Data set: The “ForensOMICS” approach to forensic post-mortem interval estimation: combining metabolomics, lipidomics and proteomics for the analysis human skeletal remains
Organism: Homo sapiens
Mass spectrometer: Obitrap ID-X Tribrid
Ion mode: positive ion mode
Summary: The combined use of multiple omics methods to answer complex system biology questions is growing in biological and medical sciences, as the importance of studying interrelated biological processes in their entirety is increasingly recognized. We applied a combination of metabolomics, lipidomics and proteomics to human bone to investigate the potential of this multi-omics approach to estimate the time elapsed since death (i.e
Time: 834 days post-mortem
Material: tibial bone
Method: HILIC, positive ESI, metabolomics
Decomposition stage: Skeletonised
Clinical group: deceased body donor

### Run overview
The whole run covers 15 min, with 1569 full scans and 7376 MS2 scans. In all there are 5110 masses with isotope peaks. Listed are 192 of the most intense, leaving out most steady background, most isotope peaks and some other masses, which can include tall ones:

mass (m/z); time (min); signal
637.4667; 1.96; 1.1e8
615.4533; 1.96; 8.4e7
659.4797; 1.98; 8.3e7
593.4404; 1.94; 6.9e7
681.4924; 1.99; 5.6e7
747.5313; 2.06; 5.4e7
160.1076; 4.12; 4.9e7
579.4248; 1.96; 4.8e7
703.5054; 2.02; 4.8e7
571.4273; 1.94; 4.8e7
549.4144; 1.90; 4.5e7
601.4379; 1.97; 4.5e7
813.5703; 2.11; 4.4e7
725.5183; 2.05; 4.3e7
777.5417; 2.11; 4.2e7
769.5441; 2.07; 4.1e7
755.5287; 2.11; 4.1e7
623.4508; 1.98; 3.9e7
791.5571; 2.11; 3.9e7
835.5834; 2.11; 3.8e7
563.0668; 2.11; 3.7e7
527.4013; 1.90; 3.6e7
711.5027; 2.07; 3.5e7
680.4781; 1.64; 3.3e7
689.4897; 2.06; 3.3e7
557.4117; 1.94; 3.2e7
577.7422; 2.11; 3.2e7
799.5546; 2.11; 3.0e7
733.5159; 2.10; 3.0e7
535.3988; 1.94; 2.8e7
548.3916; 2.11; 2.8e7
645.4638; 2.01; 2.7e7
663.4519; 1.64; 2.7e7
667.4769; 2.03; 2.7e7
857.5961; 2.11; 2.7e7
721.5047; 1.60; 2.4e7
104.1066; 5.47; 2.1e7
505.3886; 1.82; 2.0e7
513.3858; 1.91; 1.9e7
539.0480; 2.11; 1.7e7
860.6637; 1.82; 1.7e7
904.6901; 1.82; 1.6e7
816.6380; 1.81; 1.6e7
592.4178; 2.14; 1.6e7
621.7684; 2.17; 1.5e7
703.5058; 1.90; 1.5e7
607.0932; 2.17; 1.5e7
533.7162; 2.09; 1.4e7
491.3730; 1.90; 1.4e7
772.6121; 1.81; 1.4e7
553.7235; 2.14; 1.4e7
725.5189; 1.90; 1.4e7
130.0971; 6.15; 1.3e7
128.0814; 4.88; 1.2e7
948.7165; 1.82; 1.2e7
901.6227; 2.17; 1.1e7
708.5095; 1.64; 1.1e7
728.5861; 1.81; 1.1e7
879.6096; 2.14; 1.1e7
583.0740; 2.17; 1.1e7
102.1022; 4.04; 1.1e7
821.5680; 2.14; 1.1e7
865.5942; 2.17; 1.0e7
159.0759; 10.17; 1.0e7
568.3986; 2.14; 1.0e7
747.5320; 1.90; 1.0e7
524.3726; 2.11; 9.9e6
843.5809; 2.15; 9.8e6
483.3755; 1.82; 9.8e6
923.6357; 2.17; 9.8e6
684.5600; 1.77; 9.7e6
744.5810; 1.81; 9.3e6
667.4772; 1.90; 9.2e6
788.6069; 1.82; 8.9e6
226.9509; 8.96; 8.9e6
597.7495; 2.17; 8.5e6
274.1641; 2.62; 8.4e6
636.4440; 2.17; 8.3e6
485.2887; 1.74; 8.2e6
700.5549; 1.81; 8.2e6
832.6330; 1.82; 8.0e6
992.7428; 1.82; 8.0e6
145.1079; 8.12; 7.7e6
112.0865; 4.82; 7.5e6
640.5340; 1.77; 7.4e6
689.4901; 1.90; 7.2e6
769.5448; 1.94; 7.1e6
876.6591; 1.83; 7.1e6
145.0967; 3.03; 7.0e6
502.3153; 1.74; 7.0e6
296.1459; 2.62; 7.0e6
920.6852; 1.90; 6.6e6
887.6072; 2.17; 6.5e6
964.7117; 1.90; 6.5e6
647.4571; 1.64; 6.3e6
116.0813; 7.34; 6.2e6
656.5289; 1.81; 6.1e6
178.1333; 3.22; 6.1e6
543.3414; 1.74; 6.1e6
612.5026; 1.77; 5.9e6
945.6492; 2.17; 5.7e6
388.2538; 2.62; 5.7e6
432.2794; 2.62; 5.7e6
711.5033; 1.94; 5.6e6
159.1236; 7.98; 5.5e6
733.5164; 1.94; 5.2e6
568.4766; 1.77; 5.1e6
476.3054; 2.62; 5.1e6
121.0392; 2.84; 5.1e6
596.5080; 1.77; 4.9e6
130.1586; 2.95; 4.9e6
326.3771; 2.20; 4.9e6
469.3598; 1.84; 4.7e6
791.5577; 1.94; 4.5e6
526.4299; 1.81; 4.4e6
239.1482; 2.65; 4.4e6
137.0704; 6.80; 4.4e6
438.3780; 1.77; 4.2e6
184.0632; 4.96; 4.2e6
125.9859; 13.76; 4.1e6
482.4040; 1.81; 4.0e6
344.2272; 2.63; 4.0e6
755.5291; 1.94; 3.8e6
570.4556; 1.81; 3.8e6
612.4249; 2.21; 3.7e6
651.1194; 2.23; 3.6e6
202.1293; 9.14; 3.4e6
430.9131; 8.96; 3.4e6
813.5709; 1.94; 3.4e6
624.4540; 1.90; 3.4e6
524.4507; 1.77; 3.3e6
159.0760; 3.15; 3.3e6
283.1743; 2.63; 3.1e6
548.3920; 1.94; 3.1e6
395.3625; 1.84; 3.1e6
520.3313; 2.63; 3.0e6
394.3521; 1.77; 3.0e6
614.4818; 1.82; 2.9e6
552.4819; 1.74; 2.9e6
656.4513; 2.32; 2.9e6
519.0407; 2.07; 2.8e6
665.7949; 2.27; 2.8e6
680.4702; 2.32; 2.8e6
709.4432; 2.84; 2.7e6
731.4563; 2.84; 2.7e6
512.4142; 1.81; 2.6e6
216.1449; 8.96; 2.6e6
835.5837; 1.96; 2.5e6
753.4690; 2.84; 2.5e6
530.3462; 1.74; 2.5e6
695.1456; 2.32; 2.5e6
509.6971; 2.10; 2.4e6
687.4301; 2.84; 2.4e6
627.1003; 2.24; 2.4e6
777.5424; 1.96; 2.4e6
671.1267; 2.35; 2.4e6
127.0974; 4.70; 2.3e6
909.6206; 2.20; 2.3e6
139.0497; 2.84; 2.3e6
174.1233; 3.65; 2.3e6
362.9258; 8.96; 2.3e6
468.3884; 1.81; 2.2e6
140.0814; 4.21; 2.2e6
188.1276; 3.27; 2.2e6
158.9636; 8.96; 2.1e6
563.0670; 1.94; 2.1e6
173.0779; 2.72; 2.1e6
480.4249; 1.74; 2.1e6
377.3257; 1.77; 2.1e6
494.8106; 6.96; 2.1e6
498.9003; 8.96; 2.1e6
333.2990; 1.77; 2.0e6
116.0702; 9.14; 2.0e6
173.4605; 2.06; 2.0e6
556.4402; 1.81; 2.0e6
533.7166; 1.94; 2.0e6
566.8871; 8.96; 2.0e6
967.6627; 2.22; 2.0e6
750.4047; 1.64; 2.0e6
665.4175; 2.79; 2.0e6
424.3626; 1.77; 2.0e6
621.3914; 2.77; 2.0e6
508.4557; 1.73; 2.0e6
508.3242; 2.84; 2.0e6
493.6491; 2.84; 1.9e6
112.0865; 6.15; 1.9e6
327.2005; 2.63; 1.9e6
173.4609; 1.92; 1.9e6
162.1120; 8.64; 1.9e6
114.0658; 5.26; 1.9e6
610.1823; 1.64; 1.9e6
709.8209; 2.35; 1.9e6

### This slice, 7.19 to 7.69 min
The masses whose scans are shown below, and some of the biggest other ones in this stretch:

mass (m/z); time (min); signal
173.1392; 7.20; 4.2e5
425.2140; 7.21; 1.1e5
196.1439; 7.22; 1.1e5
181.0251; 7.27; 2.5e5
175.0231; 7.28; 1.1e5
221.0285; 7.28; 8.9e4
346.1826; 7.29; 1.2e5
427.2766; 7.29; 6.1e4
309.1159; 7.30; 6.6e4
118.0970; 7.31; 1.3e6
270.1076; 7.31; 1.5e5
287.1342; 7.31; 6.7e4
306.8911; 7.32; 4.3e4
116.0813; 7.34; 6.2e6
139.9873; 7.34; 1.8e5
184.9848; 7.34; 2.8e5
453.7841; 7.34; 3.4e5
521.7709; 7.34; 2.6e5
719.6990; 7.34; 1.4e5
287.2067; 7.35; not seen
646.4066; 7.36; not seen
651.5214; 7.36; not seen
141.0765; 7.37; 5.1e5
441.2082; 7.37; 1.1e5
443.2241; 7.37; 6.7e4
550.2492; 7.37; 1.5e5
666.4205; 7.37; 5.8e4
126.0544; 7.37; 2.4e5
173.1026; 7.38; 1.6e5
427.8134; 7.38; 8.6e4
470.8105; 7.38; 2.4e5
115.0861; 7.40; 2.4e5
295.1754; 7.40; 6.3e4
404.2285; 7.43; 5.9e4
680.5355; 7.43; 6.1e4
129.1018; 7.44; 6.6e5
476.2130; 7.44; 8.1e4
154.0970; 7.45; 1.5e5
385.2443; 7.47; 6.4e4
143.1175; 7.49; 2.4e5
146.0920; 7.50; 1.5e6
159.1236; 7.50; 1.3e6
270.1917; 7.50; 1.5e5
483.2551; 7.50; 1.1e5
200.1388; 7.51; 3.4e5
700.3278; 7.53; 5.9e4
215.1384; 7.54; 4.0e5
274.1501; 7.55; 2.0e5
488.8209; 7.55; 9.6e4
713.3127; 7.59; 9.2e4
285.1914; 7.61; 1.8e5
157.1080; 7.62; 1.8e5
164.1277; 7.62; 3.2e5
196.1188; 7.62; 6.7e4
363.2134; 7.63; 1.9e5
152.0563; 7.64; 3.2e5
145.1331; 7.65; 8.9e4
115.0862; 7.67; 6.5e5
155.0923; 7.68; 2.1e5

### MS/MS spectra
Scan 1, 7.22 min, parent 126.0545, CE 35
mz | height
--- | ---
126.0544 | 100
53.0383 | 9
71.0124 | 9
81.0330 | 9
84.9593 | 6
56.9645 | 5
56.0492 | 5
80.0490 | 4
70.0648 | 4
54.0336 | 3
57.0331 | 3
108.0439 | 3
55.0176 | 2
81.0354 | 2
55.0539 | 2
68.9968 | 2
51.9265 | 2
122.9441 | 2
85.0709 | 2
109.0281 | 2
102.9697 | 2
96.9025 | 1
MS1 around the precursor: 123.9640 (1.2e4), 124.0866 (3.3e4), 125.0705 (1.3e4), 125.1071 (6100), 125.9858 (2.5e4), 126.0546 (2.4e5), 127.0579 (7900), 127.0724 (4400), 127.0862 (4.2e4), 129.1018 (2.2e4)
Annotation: Ion C6H8NO2+, likely [M+H]+ of C6H7NO2; structure open. Estimated probability 0.78.
Peak formulas, by exact mass: m/z 53.0383 C4H5+ loss of C2H3NO2 | m/z 54.0336 C3H4N+ loss of C3H4O2 | m/z 55.0176 C3H3O+ loss of C3H5NO | m/z 55.0539 C4H7+ loss of C2HNO2 | m/z 56.0492 C3H6N+ loss of C3H2O2 | m/z 57.0331 C3H5O+ loss of C3H3NO | m/z 68.9968 C3HO2+ loss of C3H7N | m/z 70.0648 C4H8N+ loss of C2O2 | m/z 71.0124 C3H3O2+ loss of C3H5N | m/z 80.0490 C5H6N+ loss of CH2O2 | m/z 81.0330 C5H5O+ loss of CH3NO | m/z 108.0439 C6H6NO+ loss of H2O | m/z 109.0281 C6H5O2+ loss of NH3 | m/z 126.0544 precursor
Candidates for C6H7NO2 [M+H]+, with the chance of each: 7-methyl-4H-1,4-oxazepin-5-one, CC1=CC(=O)NC=CO1, p=0.09 | 2-methyl-4H-1,4-oxazepin-5-one, CC1=CNC(=O)C=CO1, p=0.06 | Cc1occc(=O)c1N (in silico), p=0.04 | 2-methyl-1,4-oxazepin-6-ol, CC1=CN=CC(O)=CO1, p=0.03 | Cc1c(N)occc1=O (in silico), p=0.03 | not listed, p=0.75

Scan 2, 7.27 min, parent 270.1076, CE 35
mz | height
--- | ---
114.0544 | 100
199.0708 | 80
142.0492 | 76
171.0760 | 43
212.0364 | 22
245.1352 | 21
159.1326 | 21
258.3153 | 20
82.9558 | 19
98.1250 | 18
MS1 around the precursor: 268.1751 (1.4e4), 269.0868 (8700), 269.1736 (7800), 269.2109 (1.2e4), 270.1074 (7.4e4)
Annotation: Ion formula C11H16N3O5+; adduct and structure open. Estimated probability 0.98.
Peak formulas, by exact mass: m/z 114.0544 C5H8NO2+ | m/z 142.0492 C6H8NO3+ | m/z 171.0760 C7H11N2O3+ loss of C4H5NO2 | m/z 199.0708 C8H11N2O4+ loss of C3H5NO

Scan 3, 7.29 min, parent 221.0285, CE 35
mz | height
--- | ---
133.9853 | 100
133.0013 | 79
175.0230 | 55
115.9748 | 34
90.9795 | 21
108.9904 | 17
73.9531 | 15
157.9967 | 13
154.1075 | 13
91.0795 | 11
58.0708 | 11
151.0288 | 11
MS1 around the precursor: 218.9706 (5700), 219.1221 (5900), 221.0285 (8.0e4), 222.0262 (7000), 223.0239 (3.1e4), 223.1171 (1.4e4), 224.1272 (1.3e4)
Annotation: Precursor loses CH2O2 to 175.0230. No confident formula. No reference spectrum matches.

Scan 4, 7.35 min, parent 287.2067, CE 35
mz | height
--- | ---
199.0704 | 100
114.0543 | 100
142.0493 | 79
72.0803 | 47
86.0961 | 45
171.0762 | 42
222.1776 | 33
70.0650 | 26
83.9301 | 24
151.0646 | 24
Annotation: No confident formula. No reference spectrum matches.

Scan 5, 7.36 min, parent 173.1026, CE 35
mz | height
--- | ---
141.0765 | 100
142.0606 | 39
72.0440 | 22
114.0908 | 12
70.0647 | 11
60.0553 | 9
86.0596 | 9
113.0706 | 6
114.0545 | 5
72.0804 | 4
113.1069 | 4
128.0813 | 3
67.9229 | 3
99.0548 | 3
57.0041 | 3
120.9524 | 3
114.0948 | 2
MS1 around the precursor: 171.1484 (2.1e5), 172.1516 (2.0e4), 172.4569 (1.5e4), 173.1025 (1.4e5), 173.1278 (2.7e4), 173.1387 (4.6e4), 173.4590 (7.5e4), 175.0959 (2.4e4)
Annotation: Ion formula C6H13N4O2+; adduct and structure open. Estimated probability 0.99.
Peak formulas, by exact mass: m/z 70.0647 C4H8N+ | m/z 72.0440 C3H6NO+ | m/z 72.0804 C4H10N+ | m/z 86.0596 C4H8NO+ loss of C2H5N3O | m/z 113.0706 C5H9N2O+ loss of CH4N2O | m/z 114.0545 C5H8NO2+ loss of CH5N3 | m/z 141.0765 C5H9N4O+ loss of CH4O | m/z 142.0606 C5H8N3O2+ loss of CH5N

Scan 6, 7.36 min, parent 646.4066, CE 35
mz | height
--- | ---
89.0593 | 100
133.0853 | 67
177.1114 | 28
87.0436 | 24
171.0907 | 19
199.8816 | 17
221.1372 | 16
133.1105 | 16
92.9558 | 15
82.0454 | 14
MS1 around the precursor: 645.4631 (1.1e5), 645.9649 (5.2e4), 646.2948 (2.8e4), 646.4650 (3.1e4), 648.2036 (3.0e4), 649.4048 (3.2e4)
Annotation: No confident formula. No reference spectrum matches.

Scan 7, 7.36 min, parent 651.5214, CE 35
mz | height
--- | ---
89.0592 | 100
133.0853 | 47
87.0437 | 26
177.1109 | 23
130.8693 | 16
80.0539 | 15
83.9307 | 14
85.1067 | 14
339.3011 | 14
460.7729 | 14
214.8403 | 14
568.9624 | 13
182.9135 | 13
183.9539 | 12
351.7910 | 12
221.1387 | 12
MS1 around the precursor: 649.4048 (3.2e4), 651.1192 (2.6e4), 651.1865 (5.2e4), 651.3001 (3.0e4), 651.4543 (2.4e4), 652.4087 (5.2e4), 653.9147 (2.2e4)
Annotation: No confident formula. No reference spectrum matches.

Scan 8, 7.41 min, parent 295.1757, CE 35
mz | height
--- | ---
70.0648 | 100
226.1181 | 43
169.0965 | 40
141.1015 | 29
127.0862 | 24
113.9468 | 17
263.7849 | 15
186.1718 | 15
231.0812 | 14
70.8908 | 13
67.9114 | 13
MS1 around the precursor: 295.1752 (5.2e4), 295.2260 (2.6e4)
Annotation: Ion C14H23N4O3+, likely [M+H]+ of C14H22N4O3; structure open. Estimated probability 0.91.
Peak formulas, by exact mass: m/z 70.0648 C4H8N+ | m/z 127.0862 C6H11N2O+ | m/z 141.1015 C7H13N2O+ | m/z 169.0965 C8H13N2O2+ | m/z 226.1181 C10H16N3O3+ loss of C4H7N

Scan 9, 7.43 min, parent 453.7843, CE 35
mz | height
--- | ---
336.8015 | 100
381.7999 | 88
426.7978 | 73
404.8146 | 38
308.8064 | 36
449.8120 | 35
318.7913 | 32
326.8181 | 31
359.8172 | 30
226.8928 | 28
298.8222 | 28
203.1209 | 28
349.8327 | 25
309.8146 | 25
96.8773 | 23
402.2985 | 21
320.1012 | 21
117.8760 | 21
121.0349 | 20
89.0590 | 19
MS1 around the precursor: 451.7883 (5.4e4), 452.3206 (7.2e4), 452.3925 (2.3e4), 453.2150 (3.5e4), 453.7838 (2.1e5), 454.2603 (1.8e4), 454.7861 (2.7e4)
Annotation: Likely inorganic or metal-containing ion. Estimated probability 0.80.

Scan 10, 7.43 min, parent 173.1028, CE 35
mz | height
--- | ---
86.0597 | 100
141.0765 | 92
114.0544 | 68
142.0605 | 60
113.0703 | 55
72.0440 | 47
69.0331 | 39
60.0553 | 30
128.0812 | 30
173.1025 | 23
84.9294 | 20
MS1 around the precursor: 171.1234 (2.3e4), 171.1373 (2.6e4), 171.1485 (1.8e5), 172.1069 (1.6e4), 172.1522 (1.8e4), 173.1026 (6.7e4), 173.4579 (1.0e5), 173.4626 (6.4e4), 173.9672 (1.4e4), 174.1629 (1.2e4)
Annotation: Ion C6H13N4O2+, likely [M+H]+ of C6H12N4O2; structure open. Estimated probability 0.73. The spectrum may be mixed.
Peak formulas, by exact mass: m/z 69.0331 C4H5O+ | m/z 72.0440 C3H6NO+ | m/z 86.0597 C4H8NO+ loss of C2H5N3O | m/z 113.0703 C5H9N2O+ loss of CH4N2O | m/z 114.0544 C5H8NO2+ loss of CH5N3 | m/z 128.0812 C5H10N3O+ loss of CH3NO | m/z 141.0765 C5H9N4O+ loss of CH4O | m/z 142.0605 C5H8N3O2+ loss of CH5N | m/z 173.1025 precursor

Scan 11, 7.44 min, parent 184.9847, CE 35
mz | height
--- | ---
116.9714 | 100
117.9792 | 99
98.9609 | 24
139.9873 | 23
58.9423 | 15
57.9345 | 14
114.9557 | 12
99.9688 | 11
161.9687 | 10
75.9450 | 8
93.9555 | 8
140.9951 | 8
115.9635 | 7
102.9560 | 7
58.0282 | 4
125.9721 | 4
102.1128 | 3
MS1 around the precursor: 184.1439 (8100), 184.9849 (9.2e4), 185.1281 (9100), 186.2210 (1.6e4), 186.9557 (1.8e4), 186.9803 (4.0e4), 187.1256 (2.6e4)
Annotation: Likely inorganic or metal-containing ion. Estimated probability 0.80.

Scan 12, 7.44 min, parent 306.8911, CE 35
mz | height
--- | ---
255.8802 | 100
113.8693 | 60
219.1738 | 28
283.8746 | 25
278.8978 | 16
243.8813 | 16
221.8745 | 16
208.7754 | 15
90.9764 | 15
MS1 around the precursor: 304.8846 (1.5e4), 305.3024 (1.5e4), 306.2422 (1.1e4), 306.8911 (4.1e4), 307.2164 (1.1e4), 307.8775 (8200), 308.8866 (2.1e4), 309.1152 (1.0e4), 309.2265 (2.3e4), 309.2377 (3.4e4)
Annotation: Likely inorganic or metal-containing ion. Estimated probability 0.80.

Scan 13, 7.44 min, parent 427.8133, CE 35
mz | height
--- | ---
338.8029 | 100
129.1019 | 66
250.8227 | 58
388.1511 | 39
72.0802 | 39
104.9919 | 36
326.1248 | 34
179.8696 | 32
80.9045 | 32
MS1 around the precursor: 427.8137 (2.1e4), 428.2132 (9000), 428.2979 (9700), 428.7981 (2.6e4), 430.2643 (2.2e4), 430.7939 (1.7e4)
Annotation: Ion formula probably C7H4BrKNO9S2+. A better scan would help confirm this. Some main peaks are unassigned, so the spectrum may be mixed.

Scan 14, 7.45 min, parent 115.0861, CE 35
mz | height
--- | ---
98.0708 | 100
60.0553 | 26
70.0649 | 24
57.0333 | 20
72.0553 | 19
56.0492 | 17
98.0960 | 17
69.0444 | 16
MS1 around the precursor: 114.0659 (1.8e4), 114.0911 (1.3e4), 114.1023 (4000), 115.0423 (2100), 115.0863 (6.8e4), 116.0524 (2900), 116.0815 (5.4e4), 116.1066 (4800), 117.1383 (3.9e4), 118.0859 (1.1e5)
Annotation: Ion C5H11N2O+, likely [M+H]+ of C5H10N2O; structure open. Some main peaks are unassigned, so the spectrum may be mixed.

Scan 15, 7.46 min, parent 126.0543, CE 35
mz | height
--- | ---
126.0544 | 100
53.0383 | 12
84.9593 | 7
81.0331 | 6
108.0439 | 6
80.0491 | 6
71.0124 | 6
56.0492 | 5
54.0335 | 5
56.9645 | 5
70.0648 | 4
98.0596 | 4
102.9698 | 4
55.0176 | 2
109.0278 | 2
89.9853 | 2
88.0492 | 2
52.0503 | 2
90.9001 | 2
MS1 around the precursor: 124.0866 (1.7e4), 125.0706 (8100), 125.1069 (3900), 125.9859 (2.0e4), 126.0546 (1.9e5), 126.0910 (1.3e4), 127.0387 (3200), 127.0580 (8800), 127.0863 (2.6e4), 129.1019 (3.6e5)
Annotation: Ion C6H8NO2+, likely [M+H]+ of C6H7NO2; structure open. Estimated probability 0.78.
Peak formulas, by exact mass: m/z 53.0383 C4H5+ loss of C2H3NO2 | m/z 54.0335 C3H4N+ loss of C3H4O2 | m/z 55.0176 C3H3O+ loss of C3H5NO | m/z 56.0492 C3H6N+ loss of C3H2O2 | m/z 70.0648 C4H8N+ loss of C2O2 | m/z 71.0124 C3H3O2+ loss of C3H5N | m/z 80.0491 C5H6N+ loss of CH2O2 | m/z 81.0331 C5H5O+ loss of CH3NO | m/z 98.0596 C5H8NO+ loss of CO | m/z 108.0439 C6H6NO+ loss of H2O | m/z 109.0278 C6H5O2+ loss of NH3 | m/z 126.0544 precursor
Candidates for C6H7NO2 [M+H]+, with the chance of each: 7-methyl-4H-1,4-oxazepin-5-one, CC1=CC(=O)NC=CO1, p=0.09 | 2-methyl-4H-1,4-oxazepin-5-one, CC1=CNC(=O)C=CO1, p=0.06 | Cc1occc(=O)c1N (in silico), p=0.04 | 2-methyl-1,4-oxazepin-6-ol, CC1=CN=CC(O)=CO1, p=0.03 | Cc1c(N)occc1=O (in silico), p=0.03 | not listed, p=0.75

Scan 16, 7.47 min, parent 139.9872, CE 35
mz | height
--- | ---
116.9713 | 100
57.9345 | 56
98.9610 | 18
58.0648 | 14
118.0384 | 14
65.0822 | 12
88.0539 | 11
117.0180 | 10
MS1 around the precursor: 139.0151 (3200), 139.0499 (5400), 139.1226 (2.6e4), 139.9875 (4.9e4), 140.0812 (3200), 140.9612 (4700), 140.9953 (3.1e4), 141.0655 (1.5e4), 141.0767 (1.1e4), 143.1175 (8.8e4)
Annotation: Likely inorganic or metal-containing ion. Estimated probability 0.80.

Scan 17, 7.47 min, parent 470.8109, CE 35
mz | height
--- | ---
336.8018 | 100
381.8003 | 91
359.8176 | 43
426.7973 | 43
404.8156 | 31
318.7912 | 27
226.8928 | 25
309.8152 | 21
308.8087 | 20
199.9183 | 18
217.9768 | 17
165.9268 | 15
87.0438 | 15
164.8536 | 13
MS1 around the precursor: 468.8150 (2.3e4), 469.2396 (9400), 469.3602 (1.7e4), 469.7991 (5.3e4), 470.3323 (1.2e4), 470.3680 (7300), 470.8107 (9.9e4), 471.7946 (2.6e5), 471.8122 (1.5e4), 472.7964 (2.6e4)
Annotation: Likely inorganic or metal-containing ion. Estimated probability 0.80.

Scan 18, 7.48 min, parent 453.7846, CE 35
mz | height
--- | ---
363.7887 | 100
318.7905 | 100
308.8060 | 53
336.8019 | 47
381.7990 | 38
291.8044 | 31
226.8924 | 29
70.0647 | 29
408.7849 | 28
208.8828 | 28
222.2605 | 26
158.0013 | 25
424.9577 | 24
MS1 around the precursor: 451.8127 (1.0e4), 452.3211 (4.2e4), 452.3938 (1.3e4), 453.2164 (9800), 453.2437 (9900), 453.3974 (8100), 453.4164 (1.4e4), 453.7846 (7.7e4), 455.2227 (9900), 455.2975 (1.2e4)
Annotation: Likely inorganic or metal-containing ion. Estimated probability 0.80.

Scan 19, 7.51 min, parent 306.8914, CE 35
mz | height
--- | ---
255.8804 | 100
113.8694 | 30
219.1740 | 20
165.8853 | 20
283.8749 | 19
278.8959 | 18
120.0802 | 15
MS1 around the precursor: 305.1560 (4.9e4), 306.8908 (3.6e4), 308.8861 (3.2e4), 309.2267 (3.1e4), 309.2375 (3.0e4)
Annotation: Likely inorganic or metal-containing ion. Estimated probability 0.80.

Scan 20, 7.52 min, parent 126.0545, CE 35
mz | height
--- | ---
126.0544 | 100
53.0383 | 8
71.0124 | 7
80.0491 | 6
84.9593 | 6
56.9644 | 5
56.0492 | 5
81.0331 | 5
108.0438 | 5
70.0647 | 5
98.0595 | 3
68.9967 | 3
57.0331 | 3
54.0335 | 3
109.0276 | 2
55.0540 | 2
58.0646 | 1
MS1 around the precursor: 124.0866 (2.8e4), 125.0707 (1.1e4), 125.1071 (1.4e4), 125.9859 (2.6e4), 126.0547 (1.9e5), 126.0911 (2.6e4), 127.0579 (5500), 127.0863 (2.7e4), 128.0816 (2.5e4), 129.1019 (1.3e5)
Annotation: Ion formula C6H8NO2+; adduct and structure open. Estimated probability 1.00.
Peak formulas, by exact mass: m/z 53.0383 C4H5+ loss of C2H3NO2 | m/z 54.0335 C3H4N+ loss of C3H4O2 | m/z 55.0540 C4H7+ loss of C2HNO2 | m/z 56.0492 C3H6N+ loss of C3H2O2 | m/z 57.0331 C3H5O+ loss of C3H3NO | m/z 68.9967 C3HO2+ loss of C3H7N | m/z 70.0647 C4H8N+ loss of C2O2 | m/z 71.0124 C3H3O2+ loss of C3H5N | m/z 80.0491 C5H6N+ loss of CH2O2 | m/z 81.0331 C5H5O+ loss of CH3NO | m/z 98.0595 C5H8NO+ loss of CO | m/z 108.0438 C6H6NO+ loss of H2O | m/z 109.0276 C6H5O2+ loss of NH3 | m/z 126.0544 precursor

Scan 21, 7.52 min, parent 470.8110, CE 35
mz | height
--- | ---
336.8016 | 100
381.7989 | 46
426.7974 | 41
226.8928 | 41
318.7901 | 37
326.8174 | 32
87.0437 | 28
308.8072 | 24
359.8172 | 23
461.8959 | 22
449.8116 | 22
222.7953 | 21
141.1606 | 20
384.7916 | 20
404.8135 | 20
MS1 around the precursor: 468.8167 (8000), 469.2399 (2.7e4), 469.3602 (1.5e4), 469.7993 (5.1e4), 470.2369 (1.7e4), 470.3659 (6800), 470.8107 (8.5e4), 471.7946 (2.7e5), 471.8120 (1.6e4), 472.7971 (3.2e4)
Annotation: Likely inorganic or metal-containing ion. Estimated probability 0.80.

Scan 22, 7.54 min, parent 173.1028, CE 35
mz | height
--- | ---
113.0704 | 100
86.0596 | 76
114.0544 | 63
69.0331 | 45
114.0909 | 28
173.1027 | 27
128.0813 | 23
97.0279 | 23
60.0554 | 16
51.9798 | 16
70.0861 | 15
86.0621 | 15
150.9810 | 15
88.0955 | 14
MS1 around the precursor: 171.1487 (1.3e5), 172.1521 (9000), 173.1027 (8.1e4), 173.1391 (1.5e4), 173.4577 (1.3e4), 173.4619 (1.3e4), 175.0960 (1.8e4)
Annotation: Ion C6H13N4O2+, likely [M+H]+ of C6H12N4O2; structure open. Estimated probability 0.97. Class: Carboxylic acids and derivatives.
Peak formulas, by exact mass: m/z 69.0331 C4H5O+ | m/z 86.0596 C4H8NO+ loss of C2H5N3O | m/z 113.0704 C5H9N2O+ loss of CH4N2O | m/z 114.0544 C5H8NO2+ loss of CH5N3 | m/z 128.0813 C5H10N3O+ loss of CH3NO | m/z 173.1027 precursor
Candidates for C6H12N4O2 [M+H]+, with the chance of each: N=C(N)NCCCC(=O)C(N)=O (in silico), p=0.14 | not listed, p=0.86

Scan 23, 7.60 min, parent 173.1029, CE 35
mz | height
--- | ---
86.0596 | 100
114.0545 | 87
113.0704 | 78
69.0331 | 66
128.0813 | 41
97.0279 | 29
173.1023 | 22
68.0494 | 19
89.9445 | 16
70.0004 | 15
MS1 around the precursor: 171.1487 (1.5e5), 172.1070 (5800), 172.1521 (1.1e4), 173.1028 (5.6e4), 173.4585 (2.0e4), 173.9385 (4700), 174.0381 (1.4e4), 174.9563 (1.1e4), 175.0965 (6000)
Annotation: Ion C6H13N4O2+, likely [M+H]+ of C6H12N4O2; structure open. Estimated probability 0.99. Class: Carboxylic acids and derivatives.
Peak formulas, by exact mass: m/z 68.0494 C4H6N+ | m/z 69.0331 C4H5O+ | m/z 86.0596 C4H8NO+ loss of C2H5N3O | m/z 113.0704 C5H9N2O+ loss of CH4N2O | m/z 114.0545 C5H8NO2+ loss of CH5N3 | m/z 128.0813 C5H10N3O+ loss of CH3NO | m/z 173.1023 precursor
Candidates for C6H12N4O2 [M+H]+, with the chance of each: N=C(N)NCCCC(=O)C(N)=O (in silico), p=0.14 | not listed, p=0.86

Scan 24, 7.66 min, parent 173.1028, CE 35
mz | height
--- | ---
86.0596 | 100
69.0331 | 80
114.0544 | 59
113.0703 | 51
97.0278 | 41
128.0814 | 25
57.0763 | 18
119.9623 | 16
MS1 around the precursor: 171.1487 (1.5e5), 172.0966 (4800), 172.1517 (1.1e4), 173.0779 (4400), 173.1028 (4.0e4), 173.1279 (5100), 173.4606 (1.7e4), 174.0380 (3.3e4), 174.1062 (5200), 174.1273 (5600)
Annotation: Ion C6H13N4O2+, likely [M+H]+ of C6H12N4O2; structure open. Estimated probability 0.99. Class: Carboxylic acids and derivatives.
Peak formulas, by exact mass: m/z 69.0331 C4H5O+ | m/z 86.0596 C4H8NO+ loss of C2H5N3O | m/z 113.0703 C5H9N2O+ loss of CH4N2O | m/z 114.0544 C5H8NO2+ loss of CH5N3 | m/z 128.0814 C5H10N3O+ loss of CH3NO
Candidates for C6H12N4O2 [M+H]+, with the chance of each: N=C(N)NCCCC(=O)C(N)=O (in silico), p=0.14 | not listed, p=0.86

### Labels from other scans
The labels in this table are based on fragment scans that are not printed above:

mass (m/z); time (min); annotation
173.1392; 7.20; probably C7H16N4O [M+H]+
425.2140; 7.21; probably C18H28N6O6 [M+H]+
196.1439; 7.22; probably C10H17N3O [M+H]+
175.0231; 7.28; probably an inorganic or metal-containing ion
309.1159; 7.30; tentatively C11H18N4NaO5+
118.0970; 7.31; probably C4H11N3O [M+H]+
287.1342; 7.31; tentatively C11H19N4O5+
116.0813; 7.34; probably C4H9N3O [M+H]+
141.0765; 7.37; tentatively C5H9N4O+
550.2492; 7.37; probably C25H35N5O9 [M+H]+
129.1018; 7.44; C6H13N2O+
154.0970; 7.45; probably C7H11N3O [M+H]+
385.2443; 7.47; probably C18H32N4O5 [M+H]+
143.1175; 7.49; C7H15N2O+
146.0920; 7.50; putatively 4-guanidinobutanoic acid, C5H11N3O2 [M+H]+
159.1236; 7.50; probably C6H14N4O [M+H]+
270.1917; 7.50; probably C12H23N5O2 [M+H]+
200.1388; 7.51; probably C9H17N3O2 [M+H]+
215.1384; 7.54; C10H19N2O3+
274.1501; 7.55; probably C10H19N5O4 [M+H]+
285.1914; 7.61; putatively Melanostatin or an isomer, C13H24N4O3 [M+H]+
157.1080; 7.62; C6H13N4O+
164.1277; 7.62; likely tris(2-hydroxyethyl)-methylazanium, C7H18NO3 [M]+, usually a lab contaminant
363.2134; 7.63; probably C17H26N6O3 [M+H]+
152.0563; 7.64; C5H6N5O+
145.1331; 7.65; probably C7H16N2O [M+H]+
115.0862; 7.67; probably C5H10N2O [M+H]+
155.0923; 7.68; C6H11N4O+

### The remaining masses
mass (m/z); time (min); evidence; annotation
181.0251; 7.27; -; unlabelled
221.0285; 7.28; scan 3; unlabelled
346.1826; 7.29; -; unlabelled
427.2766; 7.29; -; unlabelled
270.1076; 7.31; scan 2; C11H16N3O5+
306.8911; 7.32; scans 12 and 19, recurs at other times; probably an inorganic or metal-containing ion (perhaps background, or a peak's tail)
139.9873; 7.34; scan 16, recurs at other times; probably an inorganic or metal-containing ion (perhaps background, or a peak's tail)
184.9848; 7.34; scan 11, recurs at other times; probably an inorganic or metal-containing ion (perhaps background, or a peak's tail)
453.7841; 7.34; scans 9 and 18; probably an inorganic or metal-containing ion
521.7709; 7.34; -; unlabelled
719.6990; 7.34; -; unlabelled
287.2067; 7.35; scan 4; unlabelled
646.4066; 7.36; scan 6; unlabelled
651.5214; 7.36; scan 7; unlabelled
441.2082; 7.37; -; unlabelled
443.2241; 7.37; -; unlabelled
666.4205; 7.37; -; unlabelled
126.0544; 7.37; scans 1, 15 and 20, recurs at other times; probably C6H7NO2 [M+H]+ (perhaps background, or a peak's tail)
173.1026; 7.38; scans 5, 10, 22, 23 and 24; probably C6H12N4O2 [M+H]+ (the spectrum may be mixed)
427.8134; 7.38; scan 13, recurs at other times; tentatively C7H4BrKNO9S2+ (the spectrum may be mixed) (perhaps background, or a peak's tail)
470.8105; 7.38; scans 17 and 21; probably an inorganic or metal-containing ion
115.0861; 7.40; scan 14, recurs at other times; probably C5H10N2O [M+H]+ (the spectrum may be mixed) (perhaps background, or a peak's tail)
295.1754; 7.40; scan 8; probably C14H22N4O3 [M+H]+
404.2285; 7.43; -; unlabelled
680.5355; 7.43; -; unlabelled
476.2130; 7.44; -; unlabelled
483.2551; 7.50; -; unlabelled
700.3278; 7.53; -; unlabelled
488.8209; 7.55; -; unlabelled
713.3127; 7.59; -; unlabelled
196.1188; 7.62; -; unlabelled